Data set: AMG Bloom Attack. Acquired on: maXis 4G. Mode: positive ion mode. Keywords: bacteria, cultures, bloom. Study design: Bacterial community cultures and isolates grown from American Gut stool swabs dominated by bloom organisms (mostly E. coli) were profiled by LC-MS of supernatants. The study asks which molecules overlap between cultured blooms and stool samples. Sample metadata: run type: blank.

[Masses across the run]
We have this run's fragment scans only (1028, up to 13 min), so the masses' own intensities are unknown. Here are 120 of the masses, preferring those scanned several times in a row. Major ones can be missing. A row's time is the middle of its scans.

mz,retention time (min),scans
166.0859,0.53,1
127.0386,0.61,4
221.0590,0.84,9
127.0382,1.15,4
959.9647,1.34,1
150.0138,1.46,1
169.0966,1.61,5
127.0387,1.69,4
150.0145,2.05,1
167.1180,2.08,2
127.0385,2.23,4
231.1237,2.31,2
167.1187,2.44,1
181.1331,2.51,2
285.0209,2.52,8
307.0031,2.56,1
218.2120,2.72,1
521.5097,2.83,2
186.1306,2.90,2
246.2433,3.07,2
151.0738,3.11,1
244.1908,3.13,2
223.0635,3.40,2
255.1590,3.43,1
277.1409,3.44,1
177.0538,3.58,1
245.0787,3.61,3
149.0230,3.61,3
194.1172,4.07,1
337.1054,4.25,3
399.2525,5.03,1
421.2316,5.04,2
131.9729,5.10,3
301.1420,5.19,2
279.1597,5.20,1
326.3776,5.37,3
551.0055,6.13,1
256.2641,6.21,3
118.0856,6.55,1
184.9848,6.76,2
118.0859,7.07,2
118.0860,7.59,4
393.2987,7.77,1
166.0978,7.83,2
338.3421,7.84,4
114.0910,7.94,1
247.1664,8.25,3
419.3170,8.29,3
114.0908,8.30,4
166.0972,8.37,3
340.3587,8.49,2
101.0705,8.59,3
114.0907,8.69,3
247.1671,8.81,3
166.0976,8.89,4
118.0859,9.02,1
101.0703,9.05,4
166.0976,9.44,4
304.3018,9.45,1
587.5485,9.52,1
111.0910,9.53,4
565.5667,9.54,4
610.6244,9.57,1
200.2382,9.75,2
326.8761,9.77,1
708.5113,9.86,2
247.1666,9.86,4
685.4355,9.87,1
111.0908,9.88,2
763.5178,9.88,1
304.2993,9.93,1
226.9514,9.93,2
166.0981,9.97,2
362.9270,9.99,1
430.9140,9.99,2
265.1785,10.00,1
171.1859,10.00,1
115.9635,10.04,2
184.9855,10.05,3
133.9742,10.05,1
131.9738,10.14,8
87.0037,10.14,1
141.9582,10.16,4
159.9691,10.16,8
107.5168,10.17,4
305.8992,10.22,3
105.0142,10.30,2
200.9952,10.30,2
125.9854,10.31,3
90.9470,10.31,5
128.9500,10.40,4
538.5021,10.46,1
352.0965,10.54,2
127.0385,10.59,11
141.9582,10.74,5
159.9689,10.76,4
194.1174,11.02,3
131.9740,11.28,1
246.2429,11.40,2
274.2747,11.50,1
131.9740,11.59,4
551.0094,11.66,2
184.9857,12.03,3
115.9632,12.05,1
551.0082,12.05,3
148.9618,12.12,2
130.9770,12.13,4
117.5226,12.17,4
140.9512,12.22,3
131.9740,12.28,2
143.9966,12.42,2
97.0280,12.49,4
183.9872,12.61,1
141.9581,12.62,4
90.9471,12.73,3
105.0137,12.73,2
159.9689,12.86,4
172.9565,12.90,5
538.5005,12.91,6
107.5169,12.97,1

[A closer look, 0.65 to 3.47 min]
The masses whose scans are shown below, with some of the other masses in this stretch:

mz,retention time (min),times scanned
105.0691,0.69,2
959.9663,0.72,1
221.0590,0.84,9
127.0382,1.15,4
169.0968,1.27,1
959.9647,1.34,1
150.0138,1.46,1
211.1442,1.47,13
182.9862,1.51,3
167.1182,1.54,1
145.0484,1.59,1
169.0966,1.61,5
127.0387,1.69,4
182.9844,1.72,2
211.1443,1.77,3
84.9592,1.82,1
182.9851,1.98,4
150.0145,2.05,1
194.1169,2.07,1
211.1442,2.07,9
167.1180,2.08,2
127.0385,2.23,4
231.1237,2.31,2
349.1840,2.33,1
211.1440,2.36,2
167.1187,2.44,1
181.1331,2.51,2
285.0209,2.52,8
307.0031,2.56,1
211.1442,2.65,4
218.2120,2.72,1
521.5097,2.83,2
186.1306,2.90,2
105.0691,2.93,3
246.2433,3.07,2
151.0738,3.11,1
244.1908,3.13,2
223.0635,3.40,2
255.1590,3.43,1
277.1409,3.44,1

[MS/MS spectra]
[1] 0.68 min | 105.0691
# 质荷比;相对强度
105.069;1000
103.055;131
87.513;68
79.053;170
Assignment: Composition C8H9+; not identified further.

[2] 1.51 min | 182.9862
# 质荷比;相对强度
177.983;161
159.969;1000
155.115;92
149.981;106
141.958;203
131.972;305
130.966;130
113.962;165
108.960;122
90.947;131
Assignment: Likely inorganic or metal-containing ion. A better scan would help confirm this. Confidence 0.78.

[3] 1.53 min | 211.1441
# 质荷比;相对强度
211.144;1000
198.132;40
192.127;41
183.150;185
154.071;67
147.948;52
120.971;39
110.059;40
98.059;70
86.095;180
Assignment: Mass differences fit CO to 183.150. Assigned product ions: 183.150 C10H19N2O+, 110.059 C6H8NO+, 98.059 C5H8NO+, 86.095 C5H12N+. C11H19N2O2+; most likely C11H18N2O2 as [M+H]+. No structure assigned. Confidence 0.71. Class: Carboxylic acids and derivatives.
Candidates for C11H18N2O2 [M+H]+, with the chance of each:
  Cyclo(proline-leucine), CC(C)CC1NC(=O)C2CCCN2C1=O: 0.32
  CCCCC1NC(=O)C2CCCN2C1=O: 0.05
  other: 0.63

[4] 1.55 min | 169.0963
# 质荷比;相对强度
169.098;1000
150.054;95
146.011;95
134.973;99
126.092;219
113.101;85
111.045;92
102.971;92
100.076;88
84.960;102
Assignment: Fragment formulas: 126.092 C7H12NO+, 111.045 C6H7O2+, 100.076 C5H10NO+. [M+H]+ of C8H12N2O2, probably Hexamethylene diisocyanate, O=C=NCCCCCCN=C=O.

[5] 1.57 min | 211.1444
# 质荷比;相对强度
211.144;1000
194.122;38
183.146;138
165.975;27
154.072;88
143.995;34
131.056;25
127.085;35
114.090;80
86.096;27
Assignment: Assigned ions: 127.085 C6H11N2O+, 114.090 C6H12NO+, 86.096 C5H12N+. Best ion formula, uncertain: C11H19N2O2+.

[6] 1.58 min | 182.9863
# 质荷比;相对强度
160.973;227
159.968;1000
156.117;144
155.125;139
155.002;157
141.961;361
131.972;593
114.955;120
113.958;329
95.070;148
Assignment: Likely inorganic or metal-containing ion. A better scan would help confirm this. Confidence 0.76.

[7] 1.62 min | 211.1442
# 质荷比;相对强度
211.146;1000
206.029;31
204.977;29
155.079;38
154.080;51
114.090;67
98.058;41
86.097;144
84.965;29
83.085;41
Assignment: Peaks explained: 114.090 C6H12NO+, 86.097 C5H12N+, 83.085 C6H11+. Best ion formula, uncertain: C11H19N2O2+.

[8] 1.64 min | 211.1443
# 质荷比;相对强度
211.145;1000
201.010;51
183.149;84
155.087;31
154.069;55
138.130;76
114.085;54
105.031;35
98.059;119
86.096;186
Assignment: Mass differences fit CO to 183.149. Fragment formulas: 183.149 C10H19N2O+, 98.059 C5H8NO+, 86.096 C5H12N+. Best ion formula, uncertain: C11H19N2O2+.

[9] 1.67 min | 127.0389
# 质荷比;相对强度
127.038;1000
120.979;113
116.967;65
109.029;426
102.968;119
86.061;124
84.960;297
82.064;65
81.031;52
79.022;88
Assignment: Mass differences fit H2O to 109.029. Composition C6H7O3+; not identified further. A better scan would help confirm this.

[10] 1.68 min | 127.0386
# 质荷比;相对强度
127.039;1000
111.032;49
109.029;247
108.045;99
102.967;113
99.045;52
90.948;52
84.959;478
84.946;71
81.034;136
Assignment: Fragments: 109.029 C6H5O2+, 99.045 C5H7O2+, 81.034 C5H5O+. Composition C6H7O3+; not identified further.

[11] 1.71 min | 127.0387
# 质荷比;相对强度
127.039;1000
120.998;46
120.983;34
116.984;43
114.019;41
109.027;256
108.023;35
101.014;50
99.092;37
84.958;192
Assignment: Mass differences fit H2O to 109.027. Best ion formula, uncertain: C6H7O3+.

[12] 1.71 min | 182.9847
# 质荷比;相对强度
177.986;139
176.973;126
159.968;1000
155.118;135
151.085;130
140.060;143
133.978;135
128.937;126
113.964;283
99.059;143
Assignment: Likely inorganic or metal-containing ion. A better scan would help confirm this. Confidence 0.78.

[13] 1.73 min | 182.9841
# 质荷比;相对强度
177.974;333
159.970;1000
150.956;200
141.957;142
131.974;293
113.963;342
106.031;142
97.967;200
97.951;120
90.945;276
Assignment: Likely inorganic or metal-containing ion. A better scan would help confirm this. Confidence 0.78.

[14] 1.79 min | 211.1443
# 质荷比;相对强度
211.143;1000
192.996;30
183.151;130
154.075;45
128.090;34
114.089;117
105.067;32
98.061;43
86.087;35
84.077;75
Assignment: Assigned ions: 105.067 C3H9N2O2+, 98.061 C5H8NO+. Best ion formula, uncertain: C11H19N2O2+.

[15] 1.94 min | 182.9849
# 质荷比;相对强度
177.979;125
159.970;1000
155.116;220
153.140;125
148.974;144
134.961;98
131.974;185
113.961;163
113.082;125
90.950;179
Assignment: Likely inorganic or metal-containing ion. A better scan would help confirm this. Confidence 0.78.

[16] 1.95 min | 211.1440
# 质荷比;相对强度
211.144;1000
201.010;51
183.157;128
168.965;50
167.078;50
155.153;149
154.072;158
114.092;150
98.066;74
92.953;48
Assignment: Assigned product ions: 155.153 C9H19N2+, 114.092 C6H12NO+. [M+H]+ of C11H18N2O2; a weak lead is Cyclo(proline-leucine), CC(C)CC1NC(=O)C2CCCN2C1=O or something close to it.

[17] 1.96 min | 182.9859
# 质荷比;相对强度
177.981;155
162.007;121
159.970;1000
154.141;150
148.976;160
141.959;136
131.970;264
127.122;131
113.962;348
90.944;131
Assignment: Likely inorganic or metal-containing ion. A better scan would help confirm this. Confidence 0.78.

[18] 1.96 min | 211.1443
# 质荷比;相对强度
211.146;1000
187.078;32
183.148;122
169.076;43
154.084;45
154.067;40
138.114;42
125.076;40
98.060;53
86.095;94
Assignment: Mass differences fit CO to 183.148. Fragment formulas: 183.148 C10H19N2O+, 154.084 C8H12NO2+, 98.060 C5H8NO+, 86.095 C5H12N+. Best ion formula, uncertain: C11H19N2O2+. Confidence 0.85. Class: Carboxylic acids and derivatives.
Candidates for C11H18N2O2 [M+H]+, with the chance of each:
  Cyclo(proline-leucine), CC(C)CC1NC(=O)C2CCCN2C1=O: 0.06
  CCCCC1NC(=O)C2CCCN2C1=O: 0.04
  other: 0.90

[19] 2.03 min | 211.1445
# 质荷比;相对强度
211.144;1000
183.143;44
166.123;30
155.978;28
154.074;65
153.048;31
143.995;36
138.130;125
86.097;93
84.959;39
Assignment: Mass differences fit CH3NO to 166.123. Peaks explained: 166.123 C10H16NO+, 86.097 C5H12N+. Best ion formula, uncertain: C11H19N2O2+.

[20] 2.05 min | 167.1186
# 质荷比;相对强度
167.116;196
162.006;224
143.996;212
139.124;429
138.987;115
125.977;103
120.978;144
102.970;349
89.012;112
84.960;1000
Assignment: Mass differences fit CO to 139.124. Best ion formula, uncertain: C9H15N2O+. A better scan would help confirm this. Much of the strong signal is not assigned to this ion.

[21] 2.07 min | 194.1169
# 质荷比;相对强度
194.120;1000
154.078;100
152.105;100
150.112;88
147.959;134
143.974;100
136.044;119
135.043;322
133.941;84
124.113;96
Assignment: Mass differences fit C2H2O to 152.105, C3H9N to 135.043. No formula scored well. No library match.

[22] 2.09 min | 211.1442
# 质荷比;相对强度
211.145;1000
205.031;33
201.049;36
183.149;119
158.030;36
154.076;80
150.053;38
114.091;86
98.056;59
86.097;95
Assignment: Mass differences fit CO to 183.149. Fragments: 183.149 C10H19N2O+, 114.091 C6H12NO+, 86.097 C5H12N+. [M+H]+ of C11H18N2O2; a weak lead is Cyclo(proline-leucine), CC(C)CC1NC(=O)C2CCCN2C1=O or something close to it.

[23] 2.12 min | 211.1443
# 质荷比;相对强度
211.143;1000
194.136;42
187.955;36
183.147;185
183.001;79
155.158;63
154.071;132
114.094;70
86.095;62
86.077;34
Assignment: Fragment formulas: 183.147 C10H19N2O+, 86.095 C5H12N+. [M+H]+ of C11H18N2O2; a weak lead is Cyclo(proline-leucine), CC(C)CC1NC(=O)C2CCCN2C1=O or something close to it.

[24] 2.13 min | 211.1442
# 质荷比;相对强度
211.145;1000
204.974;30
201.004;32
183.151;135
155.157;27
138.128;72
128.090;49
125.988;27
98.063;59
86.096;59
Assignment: Assigned product ions: 138.128 C9H16N+, 86.096 C5H12N+. Best ion formula, uncertain: C11H19N2O2+.

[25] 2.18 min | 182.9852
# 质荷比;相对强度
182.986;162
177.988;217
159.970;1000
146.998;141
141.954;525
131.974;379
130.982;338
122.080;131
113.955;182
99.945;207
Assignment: Likely inorganic or metal-containing ion. A better scan would help confirm this. Confidence 0.78.

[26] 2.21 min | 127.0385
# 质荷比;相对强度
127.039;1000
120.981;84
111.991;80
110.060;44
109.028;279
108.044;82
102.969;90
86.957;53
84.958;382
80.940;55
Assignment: Mass differences fit H2O to 109.028. Best ion formula, uncertain: C6H7O3+. A better scan would help confirm this.

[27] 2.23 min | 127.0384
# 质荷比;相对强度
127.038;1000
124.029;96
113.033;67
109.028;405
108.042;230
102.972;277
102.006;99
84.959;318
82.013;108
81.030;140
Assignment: Mass differences fit H2O to 109.028. Best ion formula, uncertain: C6H7O3+. A better scan would help confirm this.

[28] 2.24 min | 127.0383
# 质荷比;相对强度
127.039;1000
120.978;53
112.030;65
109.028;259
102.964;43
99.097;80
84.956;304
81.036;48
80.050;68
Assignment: Mass differences fit H2O to 109.028. Best ion formula, uncertain: C6H7O3+.

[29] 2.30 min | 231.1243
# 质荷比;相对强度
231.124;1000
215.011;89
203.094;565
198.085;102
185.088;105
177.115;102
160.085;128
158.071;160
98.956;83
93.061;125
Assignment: Mass differences fit C2H4 to 203.094. No formula scored well. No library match.

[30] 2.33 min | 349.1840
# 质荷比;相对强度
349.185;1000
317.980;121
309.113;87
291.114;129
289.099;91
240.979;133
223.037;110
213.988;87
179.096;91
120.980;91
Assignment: Composition C14H30NaO8+; not identified further. This ion alone may not settle the call.

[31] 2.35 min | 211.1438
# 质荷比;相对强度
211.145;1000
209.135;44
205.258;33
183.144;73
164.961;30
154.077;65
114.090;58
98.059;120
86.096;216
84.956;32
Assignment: Assigned ions: 114.090 C6H12NO+, 98.059 C5H8NO+, 86.096 C5H12N+. Best ion formula, uncertain: C11H19N2O2+.

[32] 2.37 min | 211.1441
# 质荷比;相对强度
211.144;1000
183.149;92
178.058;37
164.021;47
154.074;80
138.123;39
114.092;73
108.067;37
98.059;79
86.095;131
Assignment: Mass differences fit CO to 183.149. Assigned ions: 183.149 C10H19N2O+, 98.059 C5H8NO+, 86.095 C5H12N+. [M+H]+ of C11H18N2O2; a weak lead is Cyclo(proline-leucine), CC(C)CC1NC(=O)C2CCCN2C1=O or something close to it. Confidence 0.56. Class: Carboxylic acids and derivatives.

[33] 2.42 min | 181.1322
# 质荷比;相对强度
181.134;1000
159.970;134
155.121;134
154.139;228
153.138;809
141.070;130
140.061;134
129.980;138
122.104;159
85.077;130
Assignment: Mass differences fit CO to 153.138. No formula scored well. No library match.

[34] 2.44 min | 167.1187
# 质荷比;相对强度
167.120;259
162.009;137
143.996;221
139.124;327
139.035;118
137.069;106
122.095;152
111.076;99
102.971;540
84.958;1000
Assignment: Mass differences fit CO to 139.124. Best ion formula, uncertain: C9H15N2O+. A better scan would help confirm this. Much of the strong signal is not assigned to this ion.

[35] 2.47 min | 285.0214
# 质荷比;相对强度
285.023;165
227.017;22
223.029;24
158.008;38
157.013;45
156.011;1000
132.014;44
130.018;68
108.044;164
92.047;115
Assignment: Fragment formulas: 156.011 C6H6NO2S+, 108.044 C6H6NO+. [M+H]+ of C10H9ClN4O2S, probably Sulfachloropyridazine, Nc1ccc(S(=O)(=O)Nc2ccc(Cl)nn2)cc1. Confidence 0.89. Class: Benzene and substituted derivatives.
Candidates for C10H9ClN4O2S [M+H]+, with the chance of each:
  Sulfachloropyridazine, Nc1ccc(S(=O)(=O)Nc2ccc(Cl)nn2)cc1: 0.89
  Sulfaclozine, Nc1ccc(S(=O)(=O)Nc2cncc(Cl)n2)cc1: 0.04
  other: 0.07

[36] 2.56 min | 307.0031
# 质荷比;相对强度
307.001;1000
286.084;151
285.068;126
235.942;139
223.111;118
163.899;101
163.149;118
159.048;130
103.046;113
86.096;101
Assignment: Appears at about the same time as scan 35, and the two masses fit one molecule, C10H9ClN4O2S, as [M+H]+ there and [M+Na]+ here. That would make the ion C10H9ClN4NaO2S+.

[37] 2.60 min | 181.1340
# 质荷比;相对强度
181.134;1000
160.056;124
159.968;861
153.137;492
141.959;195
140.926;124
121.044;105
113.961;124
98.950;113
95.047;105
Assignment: Mass differences fit CO to 153.137. Best ion formula, uncertain: C10H17N2O+. This spectrum alone may not be enough to confirm it. Much of the strong signal is not assigned to this ion.

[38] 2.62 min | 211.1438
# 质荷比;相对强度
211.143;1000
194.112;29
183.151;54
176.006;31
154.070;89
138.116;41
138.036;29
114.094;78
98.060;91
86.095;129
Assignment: Fragments: 98.060 C5H8NO+, 86.095 C5H12N+. [M+H]+ of C11H18N2O2; a weak lead is Cyclo(proline-leucine), CC(C)CC1NC(=O)C2CCCN2C1=O or something close to it.

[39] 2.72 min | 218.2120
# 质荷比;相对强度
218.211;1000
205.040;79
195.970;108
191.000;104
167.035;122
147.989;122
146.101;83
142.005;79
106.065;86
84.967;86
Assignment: Best ion formula, uncertain: C12H28NO2+. A better scan would help confirm this.

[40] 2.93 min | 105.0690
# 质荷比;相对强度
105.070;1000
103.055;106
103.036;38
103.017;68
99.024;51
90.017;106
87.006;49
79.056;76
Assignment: Composition C8H9+; not identified further. A better scan would help confirm this.

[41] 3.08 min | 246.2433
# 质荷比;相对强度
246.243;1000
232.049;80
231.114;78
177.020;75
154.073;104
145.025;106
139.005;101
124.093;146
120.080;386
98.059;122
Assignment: Best ion formula, uncertain: C14H32NO2+. A better scan would help confirm this.

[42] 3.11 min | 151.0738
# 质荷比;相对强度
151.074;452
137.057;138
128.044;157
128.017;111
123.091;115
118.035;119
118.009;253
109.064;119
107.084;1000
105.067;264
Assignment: Mass differences fit C2H2O to 109.064, CO2 to 107.084, CH2O2 to 105.067. Best ion formula, uncertain: C9H11O2+. A better scan would help confirm this.

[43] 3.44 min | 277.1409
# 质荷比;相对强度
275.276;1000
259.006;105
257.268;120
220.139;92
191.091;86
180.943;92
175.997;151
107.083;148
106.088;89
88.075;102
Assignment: Best ion formula, uncertain: C14H22NaO4+. This ion alone may not settle the call. Much of the strong signal is not assigned to this ion.

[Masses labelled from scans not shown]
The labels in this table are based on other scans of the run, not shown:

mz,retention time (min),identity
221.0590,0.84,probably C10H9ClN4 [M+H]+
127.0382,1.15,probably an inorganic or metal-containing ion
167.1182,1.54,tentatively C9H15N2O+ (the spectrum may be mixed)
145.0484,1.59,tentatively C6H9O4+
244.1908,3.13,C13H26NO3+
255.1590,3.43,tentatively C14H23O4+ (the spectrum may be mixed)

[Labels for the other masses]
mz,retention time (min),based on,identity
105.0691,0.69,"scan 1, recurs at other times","probably C8H9+ (perhaps background, or a peak's tail)"
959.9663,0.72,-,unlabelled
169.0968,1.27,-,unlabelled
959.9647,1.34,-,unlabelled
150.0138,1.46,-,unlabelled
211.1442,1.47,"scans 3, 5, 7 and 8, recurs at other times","probably C11H18N2O2 [M+H]+ (perhaps background, or a peak's tail)"
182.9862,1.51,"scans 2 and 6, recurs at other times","probably an inorganic or metal-containing ion (perhaps background, or a peak's tail)"
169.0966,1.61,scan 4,"likely Hexamethylene diisocyanate, C8H12N2O2 [M+H]+, usually a lab contaminant"
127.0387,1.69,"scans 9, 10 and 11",probably C6H7O3+
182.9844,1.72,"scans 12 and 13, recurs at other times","probably an inorganic or metal-containing ion (perhaps background, or a peak's tail)"
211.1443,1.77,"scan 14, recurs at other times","tentatively C11H19N2O2+ (perhaps background, or a peak's tail)"
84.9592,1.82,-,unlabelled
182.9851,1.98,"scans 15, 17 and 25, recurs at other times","probably an inorganic or metal-containing ion (perhaps background, or a peak's tail)"
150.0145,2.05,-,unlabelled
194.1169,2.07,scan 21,unlabelled
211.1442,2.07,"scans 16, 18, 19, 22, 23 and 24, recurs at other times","tentatively Cyclo(proline-leucine) or an isomer, C11H18N2O2 [M+H]+ (perhaps background, or a peak's tail)"
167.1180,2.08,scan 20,tentatively C9H15N2O+ (the spectrum may be mixed)
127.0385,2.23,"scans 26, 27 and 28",tentatively C6H7O3+
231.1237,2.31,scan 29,unlabelled
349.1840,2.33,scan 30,probably C14H30NaO8+
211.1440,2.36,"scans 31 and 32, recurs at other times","tentatively Cyclo(proline-leucine) or an isomer, C11H18N2O2 [M+H]+ (perhaps background, or a peak's tail)"
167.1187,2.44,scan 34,tentatively C9H15N2O+ (the spectrum may be mixed)
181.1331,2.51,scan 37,tentatively C10H17N2O+ (the spectrum may be mixed)
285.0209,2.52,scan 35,"likely Sulfachloropyridazine, C10H9ClN4O2S [M+H]+, often an added standard"
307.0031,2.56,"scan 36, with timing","probably [M+Na]+ of the molecule that gives 285.0209 (likely Sulfachloropyridazine), often an added standard"
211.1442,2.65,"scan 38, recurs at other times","tentatively Cyclo(proline-leucine) or an isomer, C11H18N2O2 [M+H]+ (perhaps background, or a peak's tail)"
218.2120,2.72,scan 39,tentatively C12H28NO2+
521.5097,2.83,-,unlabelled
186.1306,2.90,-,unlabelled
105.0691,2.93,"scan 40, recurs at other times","probably C8H9+ (perhaps background, or a peak's tail)"
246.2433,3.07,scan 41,tentatively C14H32NO2+
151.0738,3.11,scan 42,tentatively C9H11O2+
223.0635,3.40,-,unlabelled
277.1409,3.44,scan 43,tentatively C14H22NaO4+ (the spectrum may be mixed)

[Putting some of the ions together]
- At 2.52 min, 2 masses probably come from one molecule, likely Sulfachloropyridazine (C10H9ClN4O2S), often an added standard: 285.0209 [M+H]+ and 307.0031 [M+Na]+.